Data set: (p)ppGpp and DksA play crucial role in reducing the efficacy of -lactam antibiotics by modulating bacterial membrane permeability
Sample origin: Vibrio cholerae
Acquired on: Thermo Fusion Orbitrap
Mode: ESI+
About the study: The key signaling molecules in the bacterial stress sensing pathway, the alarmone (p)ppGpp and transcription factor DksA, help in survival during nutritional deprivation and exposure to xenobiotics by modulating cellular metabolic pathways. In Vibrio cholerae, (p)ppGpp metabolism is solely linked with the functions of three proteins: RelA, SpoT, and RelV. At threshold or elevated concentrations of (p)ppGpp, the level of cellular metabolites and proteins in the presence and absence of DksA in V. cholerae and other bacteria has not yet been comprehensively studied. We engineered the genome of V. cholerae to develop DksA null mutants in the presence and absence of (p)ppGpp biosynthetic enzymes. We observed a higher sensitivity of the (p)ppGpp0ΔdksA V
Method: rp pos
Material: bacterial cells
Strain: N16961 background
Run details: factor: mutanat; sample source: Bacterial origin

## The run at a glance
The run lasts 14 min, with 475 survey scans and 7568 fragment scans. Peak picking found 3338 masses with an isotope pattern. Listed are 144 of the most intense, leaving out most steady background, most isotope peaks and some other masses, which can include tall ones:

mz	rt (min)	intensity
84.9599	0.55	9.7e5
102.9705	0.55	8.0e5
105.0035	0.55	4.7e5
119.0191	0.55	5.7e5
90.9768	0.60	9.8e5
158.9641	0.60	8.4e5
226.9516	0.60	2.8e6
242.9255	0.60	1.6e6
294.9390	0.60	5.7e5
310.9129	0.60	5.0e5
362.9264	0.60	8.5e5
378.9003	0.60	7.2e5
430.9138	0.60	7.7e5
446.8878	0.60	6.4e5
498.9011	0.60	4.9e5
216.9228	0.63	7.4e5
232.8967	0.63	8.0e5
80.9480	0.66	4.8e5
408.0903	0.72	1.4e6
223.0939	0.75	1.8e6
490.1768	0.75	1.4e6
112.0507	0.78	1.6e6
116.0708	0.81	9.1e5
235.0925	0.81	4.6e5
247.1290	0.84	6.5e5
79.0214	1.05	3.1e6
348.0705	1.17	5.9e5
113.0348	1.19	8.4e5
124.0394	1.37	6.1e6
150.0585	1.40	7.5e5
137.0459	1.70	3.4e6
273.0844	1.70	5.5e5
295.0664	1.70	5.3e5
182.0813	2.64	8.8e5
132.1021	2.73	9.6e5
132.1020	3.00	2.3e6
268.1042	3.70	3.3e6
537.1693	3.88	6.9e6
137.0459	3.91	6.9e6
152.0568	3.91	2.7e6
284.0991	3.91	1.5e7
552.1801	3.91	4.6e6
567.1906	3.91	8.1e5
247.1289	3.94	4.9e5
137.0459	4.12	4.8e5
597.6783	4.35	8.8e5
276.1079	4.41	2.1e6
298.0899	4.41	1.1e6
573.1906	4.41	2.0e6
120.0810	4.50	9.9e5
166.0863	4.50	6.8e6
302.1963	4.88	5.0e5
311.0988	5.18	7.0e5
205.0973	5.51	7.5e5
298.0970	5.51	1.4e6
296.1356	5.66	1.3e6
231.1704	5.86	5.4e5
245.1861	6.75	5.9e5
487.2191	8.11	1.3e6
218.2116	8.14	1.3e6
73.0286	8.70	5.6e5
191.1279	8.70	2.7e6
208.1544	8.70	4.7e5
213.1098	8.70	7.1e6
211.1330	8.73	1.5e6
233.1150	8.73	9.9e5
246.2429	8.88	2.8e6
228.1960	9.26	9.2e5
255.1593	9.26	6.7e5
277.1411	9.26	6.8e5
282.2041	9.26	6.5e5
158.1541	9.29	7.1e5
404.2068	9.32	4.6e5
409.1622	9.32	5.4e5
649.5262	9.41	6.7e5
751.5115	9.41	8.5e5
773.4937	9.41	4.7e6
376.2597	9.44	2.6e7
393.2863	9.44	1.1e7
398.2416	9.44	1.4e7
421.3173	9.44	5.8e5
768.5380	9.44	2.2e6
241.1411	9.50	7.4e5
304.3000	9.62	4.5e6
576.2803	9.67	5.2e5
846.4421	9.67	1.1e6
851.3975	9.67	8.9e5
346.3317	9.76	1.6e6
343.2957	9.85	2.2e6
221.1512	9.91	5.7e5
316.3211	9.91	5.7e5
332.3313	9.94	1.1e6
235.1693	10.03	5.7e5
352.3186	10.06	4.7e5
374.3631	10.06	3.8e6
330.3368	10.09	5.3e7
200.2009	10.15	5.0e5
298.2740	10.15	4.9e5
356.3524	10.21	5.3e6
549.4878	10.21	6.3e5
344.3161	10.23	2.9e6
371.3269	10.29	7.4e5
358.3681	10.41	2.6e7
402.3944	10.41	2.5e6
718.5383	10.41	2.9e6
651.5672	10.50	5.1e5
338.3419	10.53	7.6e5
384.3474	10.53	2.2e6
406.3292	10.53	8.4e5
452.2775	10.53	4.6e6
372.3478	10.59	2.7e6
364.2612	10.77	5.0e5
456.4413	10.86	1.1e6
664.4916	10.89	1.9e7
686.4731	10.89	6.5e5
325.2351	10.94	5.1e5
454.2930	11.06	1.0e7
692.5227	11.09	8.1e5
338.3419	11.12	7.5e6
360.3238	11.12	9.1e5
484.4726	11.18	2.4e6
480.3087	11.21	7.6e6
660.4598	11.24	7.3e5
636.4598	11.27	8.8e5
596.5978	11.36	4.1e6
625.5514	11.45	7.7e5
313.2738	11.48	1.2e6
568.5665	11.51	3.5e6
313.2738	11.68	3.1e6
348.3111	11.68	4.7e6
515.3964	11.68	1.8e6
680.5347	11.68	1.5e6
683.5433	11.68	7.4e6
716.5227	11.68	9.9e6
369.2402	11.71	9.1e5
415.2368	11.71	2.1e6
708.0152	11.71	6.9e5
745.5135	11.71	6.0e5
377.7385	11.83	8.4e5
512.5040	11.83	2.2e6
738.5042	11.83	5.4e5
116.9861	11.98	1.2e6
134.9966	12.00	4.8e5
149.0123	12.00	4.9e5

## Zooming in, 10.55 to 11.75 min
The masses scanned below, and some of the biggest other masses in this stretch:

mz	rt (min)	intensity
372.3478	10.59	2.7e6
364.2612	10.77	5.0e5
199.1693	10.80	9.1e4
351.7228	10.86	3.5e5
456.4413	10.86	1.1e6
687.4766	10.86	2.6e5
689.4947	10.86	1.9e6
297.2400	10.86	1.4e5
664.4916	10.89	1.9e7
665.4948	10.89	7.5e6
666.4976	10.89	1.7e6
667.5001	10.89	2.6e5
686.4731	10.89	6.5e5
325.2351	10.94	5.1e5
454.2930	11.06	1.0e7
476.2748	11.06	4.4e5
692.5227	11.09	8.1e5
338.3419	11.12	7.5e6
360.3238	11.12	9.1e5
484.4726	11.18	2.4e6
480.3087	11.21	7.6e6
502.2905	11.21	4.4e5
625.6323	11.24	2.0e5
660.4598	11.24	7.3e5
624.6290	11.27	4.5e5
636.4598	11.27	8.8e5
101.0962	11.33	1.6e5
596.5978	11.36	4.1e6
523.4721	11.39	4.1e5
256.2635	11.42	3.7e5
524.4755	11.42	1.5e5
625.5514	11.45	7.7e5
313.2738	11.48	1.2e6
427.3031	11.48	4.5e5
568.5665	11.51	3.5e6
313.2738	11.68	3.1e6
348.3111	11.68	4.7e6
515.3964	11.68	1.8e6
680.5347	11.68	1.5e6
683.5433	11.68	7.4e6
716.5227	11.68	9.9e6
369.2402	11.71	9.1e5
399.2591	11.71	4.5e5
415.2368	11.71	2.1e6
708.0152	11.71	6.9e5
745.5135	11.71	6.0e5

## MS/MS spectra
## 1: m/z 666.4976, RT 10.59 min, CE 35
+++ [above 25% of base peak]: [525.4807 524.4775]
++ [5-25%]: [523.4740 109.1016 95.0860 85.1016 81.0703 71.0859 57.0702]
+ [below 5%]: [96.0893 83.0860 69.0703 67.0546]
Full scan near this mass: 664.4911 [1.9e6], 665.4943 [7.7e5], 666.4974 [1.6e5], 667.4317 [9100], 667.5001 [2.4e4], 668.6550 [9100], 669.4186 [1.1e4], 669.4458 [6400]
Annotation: Tentative composition C35H71NO8P+. What was isolated is the M+2 isotope of that ion. Confidence 0.61.

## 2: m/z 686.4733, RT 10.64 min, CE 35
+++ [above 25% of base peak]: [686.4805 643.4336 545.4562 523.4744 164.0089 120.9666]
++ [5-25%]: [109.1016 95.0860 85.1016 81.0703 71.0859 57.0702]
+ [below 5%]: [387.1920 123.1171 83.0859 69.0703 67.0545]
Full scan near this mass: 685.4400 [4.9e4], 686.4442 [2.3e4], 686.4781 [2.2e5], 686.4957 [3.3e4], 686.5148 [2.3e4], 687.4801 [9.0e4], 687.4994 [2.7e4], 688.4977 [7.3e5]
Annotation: Precursor loses C2H8NO4P to 545.4562. Fragments with one fitting formula: 109.1016 C8H13+, 95.0860 C7H11+, 85.1016 C6H13+, 81.0703 C6H9+, 71.0859 C5H11+, 57.0702 C4H9+. No confident formula. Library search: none. The spectrum may be mixed.

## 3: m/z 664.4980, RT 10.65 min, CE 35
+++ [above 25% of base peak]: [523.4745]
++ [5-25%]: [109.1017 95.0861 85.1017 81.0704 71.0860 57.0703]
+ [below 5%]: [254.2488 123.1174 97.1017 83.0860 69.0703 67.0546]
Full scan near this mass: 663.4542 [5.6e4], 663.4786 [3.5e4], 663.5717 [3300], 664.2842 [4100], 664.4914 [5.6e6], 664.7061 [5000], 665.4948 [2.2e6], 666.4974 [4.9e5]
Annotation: Fragments with one fitting formula: 109.1017 C8H13+, 95.0861 C7H11+, 85.1017 C6H13+, 81.0704 C6H9+, 71.0860 C5H11+, 57.0703 C4H9+. Formula candidates: C35H70NO10+ 0.37. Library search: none.

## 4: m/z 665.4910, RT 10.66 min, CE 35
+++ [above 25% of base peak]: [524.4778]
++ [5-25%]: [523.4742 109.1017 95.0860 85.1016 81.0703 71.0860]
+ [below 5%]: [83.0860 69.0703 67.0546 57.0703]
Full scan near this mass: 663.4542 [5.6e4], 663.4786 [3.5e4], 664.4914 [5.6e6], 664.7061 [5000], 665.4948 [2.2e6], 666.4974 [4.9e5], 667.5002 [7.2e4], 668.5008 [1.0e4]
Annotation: Fragments with one fitting formula: 109.1017 C8H13+, 95.0860 C7H11+, 85.1016 C6H13+, 81.0703 C6H9+, 71.0860 C5H11+. No confident formula. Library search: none.

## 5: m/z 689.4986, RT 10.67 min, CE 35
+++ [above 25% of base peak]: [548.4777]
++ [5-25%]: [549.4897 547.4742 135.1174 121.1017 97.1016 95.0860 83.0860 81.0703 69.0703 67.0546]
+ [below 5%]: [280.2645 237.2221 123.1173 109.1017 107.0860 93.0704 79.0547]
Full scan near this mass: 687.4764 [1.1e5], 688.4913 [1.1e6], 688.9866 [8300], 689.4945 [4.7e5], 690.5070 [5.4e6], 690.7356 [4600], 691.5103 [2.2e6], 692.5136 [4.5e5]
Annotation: Fragments with one fitting formula: 135.1174 C10H15+, 121.1017 C9H13+, 97.1016 C7H13+, 95.0860 C7H11+, 83.0860 C6H11+, 81.0703 C6H9+, 69.0703 C5H9+, 67.0546 C5H7+. No confident formula. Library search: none.

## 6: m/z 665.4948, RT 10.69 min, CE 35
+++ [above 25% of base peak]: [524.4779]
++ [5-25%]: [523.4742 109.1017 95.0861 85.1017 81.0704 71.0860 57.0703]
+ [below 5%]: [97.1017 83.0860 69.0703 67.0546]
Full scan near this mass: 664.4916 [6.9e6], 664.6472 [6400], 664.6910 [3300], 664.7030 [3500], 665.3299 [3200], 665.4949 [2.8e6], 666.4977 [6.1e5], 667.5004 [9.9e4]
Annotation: The ion is C35H71NO8P+. What was isolated is the M+1 isotope of that ion.

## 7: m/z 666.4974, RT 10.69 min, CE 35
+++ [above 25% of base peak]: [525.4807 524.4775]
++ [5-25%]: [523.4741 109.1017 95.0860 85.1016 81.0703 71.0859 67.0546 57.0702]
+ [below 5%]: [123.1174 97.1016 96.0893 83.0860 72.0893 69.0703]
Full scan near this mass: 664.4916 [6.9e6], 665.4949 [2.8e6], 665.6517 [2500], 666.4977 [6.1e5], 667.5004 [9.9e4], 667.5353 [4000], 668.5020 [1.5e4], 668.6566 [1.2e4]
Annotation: Tentative composition C35H71NO8P+. What was isolated is the M+2 isotope of that ion. Confidence 0.74.

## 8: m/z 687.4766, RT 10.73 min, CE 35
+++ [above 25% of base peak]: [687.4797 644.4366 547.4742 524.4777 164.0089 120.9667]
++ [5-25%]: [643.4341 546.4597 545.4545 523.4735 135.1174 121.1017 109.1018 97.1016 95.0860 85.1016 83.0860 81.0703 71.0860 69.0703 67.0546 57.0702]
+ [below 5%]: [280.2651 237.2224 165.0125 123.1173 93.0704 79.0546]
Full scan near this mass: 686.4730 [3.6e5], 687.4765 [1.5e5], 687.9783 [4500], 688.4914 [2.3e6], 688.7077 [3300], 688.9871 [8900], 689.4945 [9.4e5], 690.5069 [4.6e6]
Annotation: Likely the lipid PE 30:0 (C35H70NO8P, [M+Na]+). What was isolated is the M+1 isotope of that ion. Confidence 0.90.

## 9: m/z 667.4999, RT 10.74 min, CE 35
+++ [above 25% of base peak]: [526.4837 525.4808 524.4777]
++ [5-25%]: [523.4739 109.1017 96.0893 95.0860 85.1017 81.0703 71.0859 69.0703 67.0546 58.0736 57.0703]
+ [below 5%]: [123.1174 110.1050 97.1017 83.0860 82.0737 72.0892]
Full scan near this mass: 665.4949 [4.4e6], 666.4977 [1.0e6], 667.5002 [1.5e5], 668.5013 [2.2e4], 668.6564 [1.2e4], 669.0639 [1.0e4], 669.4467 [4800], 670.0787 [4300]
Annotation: Tentative composition C34H72N2O8P+. This ion alone may not settle the call. Confidence 0.76.
Peak assignments: m/z 57.0703 C4H9+ | m/z 67.0546 C5H7+ | m/z 69.0703 C5H9+ | m/z 71.0859 C5H11+ | m/z 81.0703 C6H9+ | m/z 83.0860 C6H11+ | m/z 85.1017 C6H13+ | m/z 95.0860 C7H11+ | m/z 97.1017 C7H13+ | m/z 109.1017 C8H13+ | m/z 523.4739 C33H63O4+ | m/z 526.4837 C32H64NO4+ loss of C2H8NO4P

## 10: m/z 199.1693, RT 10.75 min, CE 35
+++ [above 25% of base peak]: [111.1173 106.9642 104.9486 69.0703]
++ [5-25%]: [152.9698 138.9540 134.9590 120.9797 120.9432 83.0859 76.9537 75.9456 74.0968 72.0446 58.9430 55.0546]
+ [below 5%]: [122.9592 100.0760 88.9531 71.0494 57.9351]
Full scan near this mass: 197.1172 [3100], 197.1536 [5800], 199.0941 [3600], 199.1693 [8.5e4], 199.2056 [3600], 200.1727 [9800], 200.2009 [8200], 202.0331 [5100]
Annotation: The ion is C12H23O2+. Much of the strong signal is not assigned to this ion.

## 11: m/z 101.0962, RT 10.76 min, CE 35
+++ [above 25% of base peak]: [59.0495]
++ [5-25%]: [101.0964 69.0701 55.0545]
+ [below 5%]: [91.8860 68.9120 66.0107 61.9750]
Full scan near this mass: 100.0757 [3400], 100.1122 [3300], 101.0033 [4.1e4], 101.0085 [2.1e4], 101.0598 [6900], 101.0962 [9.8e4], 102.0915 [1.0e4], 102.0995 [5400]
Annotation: Ion C6H13O+, likely [M+H]+ of C6H12O; structure open. Confidence 0.85. Likely class: Organooxygen compounds.
Peak assignments: m/z 55.0545 C4H7+ loss of C2H6O | m/z 59.0495 C3H7O+ loss of C3H6 | m/z 69.0701 C5H9+ loss of CH4O | m/z 101.0964 C6H13O+ precursor

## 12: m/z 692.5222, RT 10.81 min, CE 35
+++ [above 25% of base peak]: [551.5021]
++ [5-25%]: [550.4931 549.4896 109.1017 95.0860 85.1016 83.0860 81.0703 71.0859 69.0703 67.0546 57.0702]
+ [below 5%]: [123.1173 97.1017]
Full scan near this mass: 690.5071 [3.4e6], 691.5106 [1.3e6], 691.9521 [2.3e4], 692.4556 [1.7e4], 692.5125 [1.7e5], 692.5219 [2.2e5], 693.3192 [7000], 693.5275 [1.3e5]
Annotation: The ion is C37H75NO8P+.

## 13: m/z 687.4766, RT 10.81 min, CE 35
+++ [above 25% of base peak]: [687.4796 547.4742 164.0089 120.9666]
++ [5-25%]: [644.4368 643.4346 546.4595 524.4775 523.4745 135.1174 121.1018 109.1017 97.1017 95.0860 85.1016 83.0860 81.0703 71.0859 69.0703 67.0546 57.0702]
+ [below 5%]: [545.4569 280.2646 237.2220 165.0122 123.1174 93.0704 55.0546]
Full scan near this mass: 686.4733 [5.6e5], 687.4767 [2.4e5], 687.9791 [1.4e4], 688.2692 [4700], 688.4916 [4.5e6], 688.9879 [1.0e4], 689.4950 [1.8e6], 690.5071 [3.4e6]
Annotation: Likely the lipid PE 30:0 (C35H70NO8P, [M+Na]+). What was isolated is the M+1 isotope of that ion. Confidence 0.90.

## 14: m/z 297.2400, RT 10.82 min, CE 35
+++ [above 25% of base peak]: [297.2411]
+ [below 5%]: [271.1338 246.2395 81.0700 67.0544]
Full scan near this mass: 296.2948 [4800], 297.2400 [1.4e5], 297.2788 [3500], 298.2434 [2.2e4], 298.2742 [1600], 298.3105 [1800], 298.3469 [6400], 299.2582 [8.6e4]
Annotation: Ion C16H34NaO3+, likely [M+Na]+ of C16H34O3; structure open. This ion alone may not settle the call. Confidence 0.92.
Peak assignments: m/z 67.0544 C5H7+ | m/z 81.0700 C6H9+ | m/z 297.2411 C16H34NaO3+ precursor

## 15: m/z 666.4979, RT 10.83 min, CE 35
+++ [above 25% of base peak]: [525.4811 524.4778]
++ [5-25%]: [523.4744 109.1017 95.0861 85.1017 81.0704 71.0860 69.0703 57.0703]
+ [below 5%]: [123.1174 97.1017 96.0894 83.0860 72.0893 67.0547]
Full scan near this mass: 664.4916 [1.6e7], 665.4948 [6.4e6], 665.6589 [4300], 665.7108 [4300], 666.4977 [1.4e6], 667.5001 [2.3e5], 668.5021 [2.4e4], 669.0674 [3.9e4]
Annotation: Tentative composition C35H71NO8P+. Confidence 0.86. Likely class: Glycerophospholipids. What was isolated is the M+2 isotope of that ion.

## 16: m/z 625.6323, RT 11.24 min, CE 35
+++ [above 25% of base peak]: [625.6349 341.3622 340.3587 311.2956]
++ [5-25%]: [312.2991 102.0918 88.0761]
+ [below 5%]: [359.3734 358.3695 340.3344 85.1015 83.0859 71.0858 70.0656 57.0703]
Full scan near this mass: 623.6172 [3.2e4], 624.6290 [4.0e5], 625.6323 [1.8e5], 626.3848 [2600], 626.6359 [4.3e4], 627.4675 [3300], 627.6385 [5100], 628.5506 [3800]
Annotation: The ion is C40H82NO3+. Confidence 0.98. Likely class: Fatty Acyls. What was isolated is the M+1 isotope of that ion.

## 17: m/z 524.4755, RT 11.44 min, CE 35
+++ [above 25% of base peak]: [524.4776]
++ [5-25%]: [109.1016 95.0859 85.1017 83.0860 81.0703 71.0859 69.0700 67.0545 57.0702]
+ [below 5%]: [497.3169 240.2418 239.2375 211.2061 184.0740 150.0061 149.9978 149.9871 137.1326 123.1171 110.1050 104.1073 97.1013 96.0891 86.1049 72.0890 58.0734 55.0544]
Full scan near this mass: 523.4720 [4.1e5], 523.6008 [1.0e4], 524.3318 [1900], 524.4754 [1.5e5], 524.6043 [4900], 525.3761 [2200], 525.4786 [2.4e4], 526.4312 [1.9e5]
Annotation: Tentative composition C33H63O4+.

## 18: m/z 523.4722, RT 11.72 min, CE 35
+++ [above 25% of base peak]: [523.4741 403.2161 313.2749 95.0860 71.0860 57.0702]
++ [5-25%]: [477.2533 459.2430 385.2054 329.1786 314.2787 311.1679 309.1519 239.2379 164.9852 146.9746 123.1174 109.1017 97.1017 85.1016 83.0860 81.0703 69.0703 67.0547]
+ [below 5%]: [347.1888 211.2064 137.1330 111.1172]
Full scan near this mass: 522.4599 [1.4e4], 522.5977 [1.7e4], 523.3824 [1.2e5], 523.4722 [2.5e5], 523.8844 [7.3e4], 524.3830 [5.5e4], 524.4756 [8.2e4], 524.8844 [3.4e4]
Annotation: Ion C33H63O4+, likely [M+H-H2O]+ of C33H64O5; structure open. Confidence 0.87. Likely class: Glycerolipids.
Peak assignments: m/z 57.0702 C4H9+ | m/z 67.0547 C5H7+ | m/z 69.0703 C5H9+ | m/z 71.0860 C5H11+ | m/z 81.0703 C6H9+ | m/z 83.0860 C6H11+ | m/z 85.1016 C6H13+ | m/z 95.0860 C7H11+ | m/z 97.1017 C7H13+ | m/z 109.1017 C8H13+ | m/z 111.1172 C8H15+ | m/z 123.1174 C9H15+ | m/z 137.1330 C10H17+ | m/z 211.2064 C14H27O+ | m/z 239.2379 C16H31O+ | m/z 313.2749 C19H37O3+ | m/z 523.4741 C33H63O4+ precursor

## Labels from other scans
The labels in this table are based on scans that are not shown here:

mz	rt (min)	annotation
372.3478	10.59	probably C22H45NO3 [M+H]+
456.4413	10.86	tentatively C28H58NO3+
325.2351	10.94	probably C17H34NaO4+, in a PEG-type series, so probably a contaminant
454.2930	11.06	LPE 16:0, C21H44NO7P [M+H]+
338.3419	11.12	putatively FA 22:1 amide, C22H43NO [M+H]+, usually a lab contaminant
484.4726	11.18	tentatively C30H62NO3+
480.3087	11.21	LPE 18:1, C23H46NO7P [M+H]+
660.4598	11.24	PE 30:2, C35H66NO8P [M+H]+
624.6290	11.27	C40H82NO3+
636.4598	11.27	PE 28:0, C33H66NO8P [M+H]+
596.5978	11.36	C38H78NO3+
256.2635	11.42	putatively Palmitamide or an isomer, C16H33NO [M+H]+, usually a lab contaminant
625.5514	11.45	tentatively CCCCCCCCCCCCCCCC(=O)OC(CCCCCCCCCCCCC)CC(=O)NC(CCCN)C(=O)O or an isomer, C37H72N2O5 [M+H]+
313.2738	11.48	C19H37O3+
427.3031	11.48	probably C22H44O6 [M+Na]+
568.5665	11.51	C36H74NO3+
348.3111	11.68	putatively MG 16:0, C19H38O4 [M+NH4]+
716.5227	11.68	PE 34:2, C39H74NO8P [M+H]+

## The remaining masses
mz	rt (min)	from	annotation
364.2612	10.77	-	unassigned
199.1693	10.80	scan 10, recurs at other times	probably C12H23O2+ (the spectrum may be mixed) (perhaps background, or a peak's tail)
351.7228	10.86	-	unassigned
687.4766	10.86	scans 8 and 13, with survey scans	probably an isotope peak of 686.4731
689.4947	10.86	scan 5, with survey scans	probably an isotope peak of 688.4915
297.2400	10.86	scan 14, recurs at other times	probably C16H34O3 [M+Na]+ (perhaps background, or a peak's tail)
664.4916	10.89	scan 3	unassigned
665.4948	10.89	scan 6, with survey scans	probably an isotope peak of 664.4916
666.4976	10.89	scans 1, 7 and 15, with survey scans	probably an isotope peak of 664.4916
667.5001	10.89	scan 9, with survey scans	probably an isotope peak of 664.4916, and not the ion that its scan alone suggests
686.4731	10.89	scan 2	unassigned
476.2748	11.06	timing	probably [M+Na]+ of the molecule that gives 454.2930 (LPE 16:0)
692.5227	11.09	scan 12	probably C37H75NO8P+
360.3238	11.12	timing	probably [M+Na]+ of the molecule that gives 338.3419 (putatively FA 22:1 amide), usually a lab contaminant
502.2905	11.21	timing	probably [M+Na]+ of the molecule that gives 480.3087 (LPE 18:1)
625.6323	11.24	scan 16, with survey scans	probably an isotope peak of 624.6290
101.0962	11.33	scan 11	probably C6H12O [M+H]+
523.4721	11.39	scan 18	probably C33H64O5 [M+H-H2O]+
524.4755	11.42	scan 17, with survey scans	probably an isotope peak of 523.4721
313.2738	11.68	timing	probably [M+H-H2O]+ of the molecule that gives 348.3111 (putatively MG 16:0)
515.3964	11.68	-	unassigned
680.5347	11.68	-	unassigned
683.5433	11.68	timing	probably [2M+Na]+ of the molecule that gives 348.3111 (putatively MG 16:0)
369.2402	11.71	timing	probably [M+K]+ of the molecule that gives 348.3111 (putatively MG 16:0)
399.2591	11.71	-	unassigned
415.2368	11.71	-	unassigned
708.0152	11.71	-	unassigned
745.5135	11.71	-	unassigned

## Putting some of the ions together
- At 11.06 min, 2 masses probably come from one molecule, LPE 16:0 (C21H44NO7P): 454.2930 [M+H]+ and 476.2748 [M+Na]+.
- At 11.12 min, 2 masses probably come from one molecule, putatively FA 22:1 amide (C22H43NO), usually a lab contaminant: 338.3419 [M+H]+ and 360.3238 [M+Na]+.
- At 11.21 min, 2 masses probably come from one molecule, LPE 18:1 (C23H46NO7P): 480.3087 [M+H]+ and 502.2905 [M+Na]+.
- At 11.68 min, 4 masses probably come from one molecule, putatively MG 16:0 (C19H38O4): 348.3111 [M+NH4]+, 369.2402 [M+K]+, 313.2738 [M+H-H2O]+ and 683.5433 [2M+Na]+.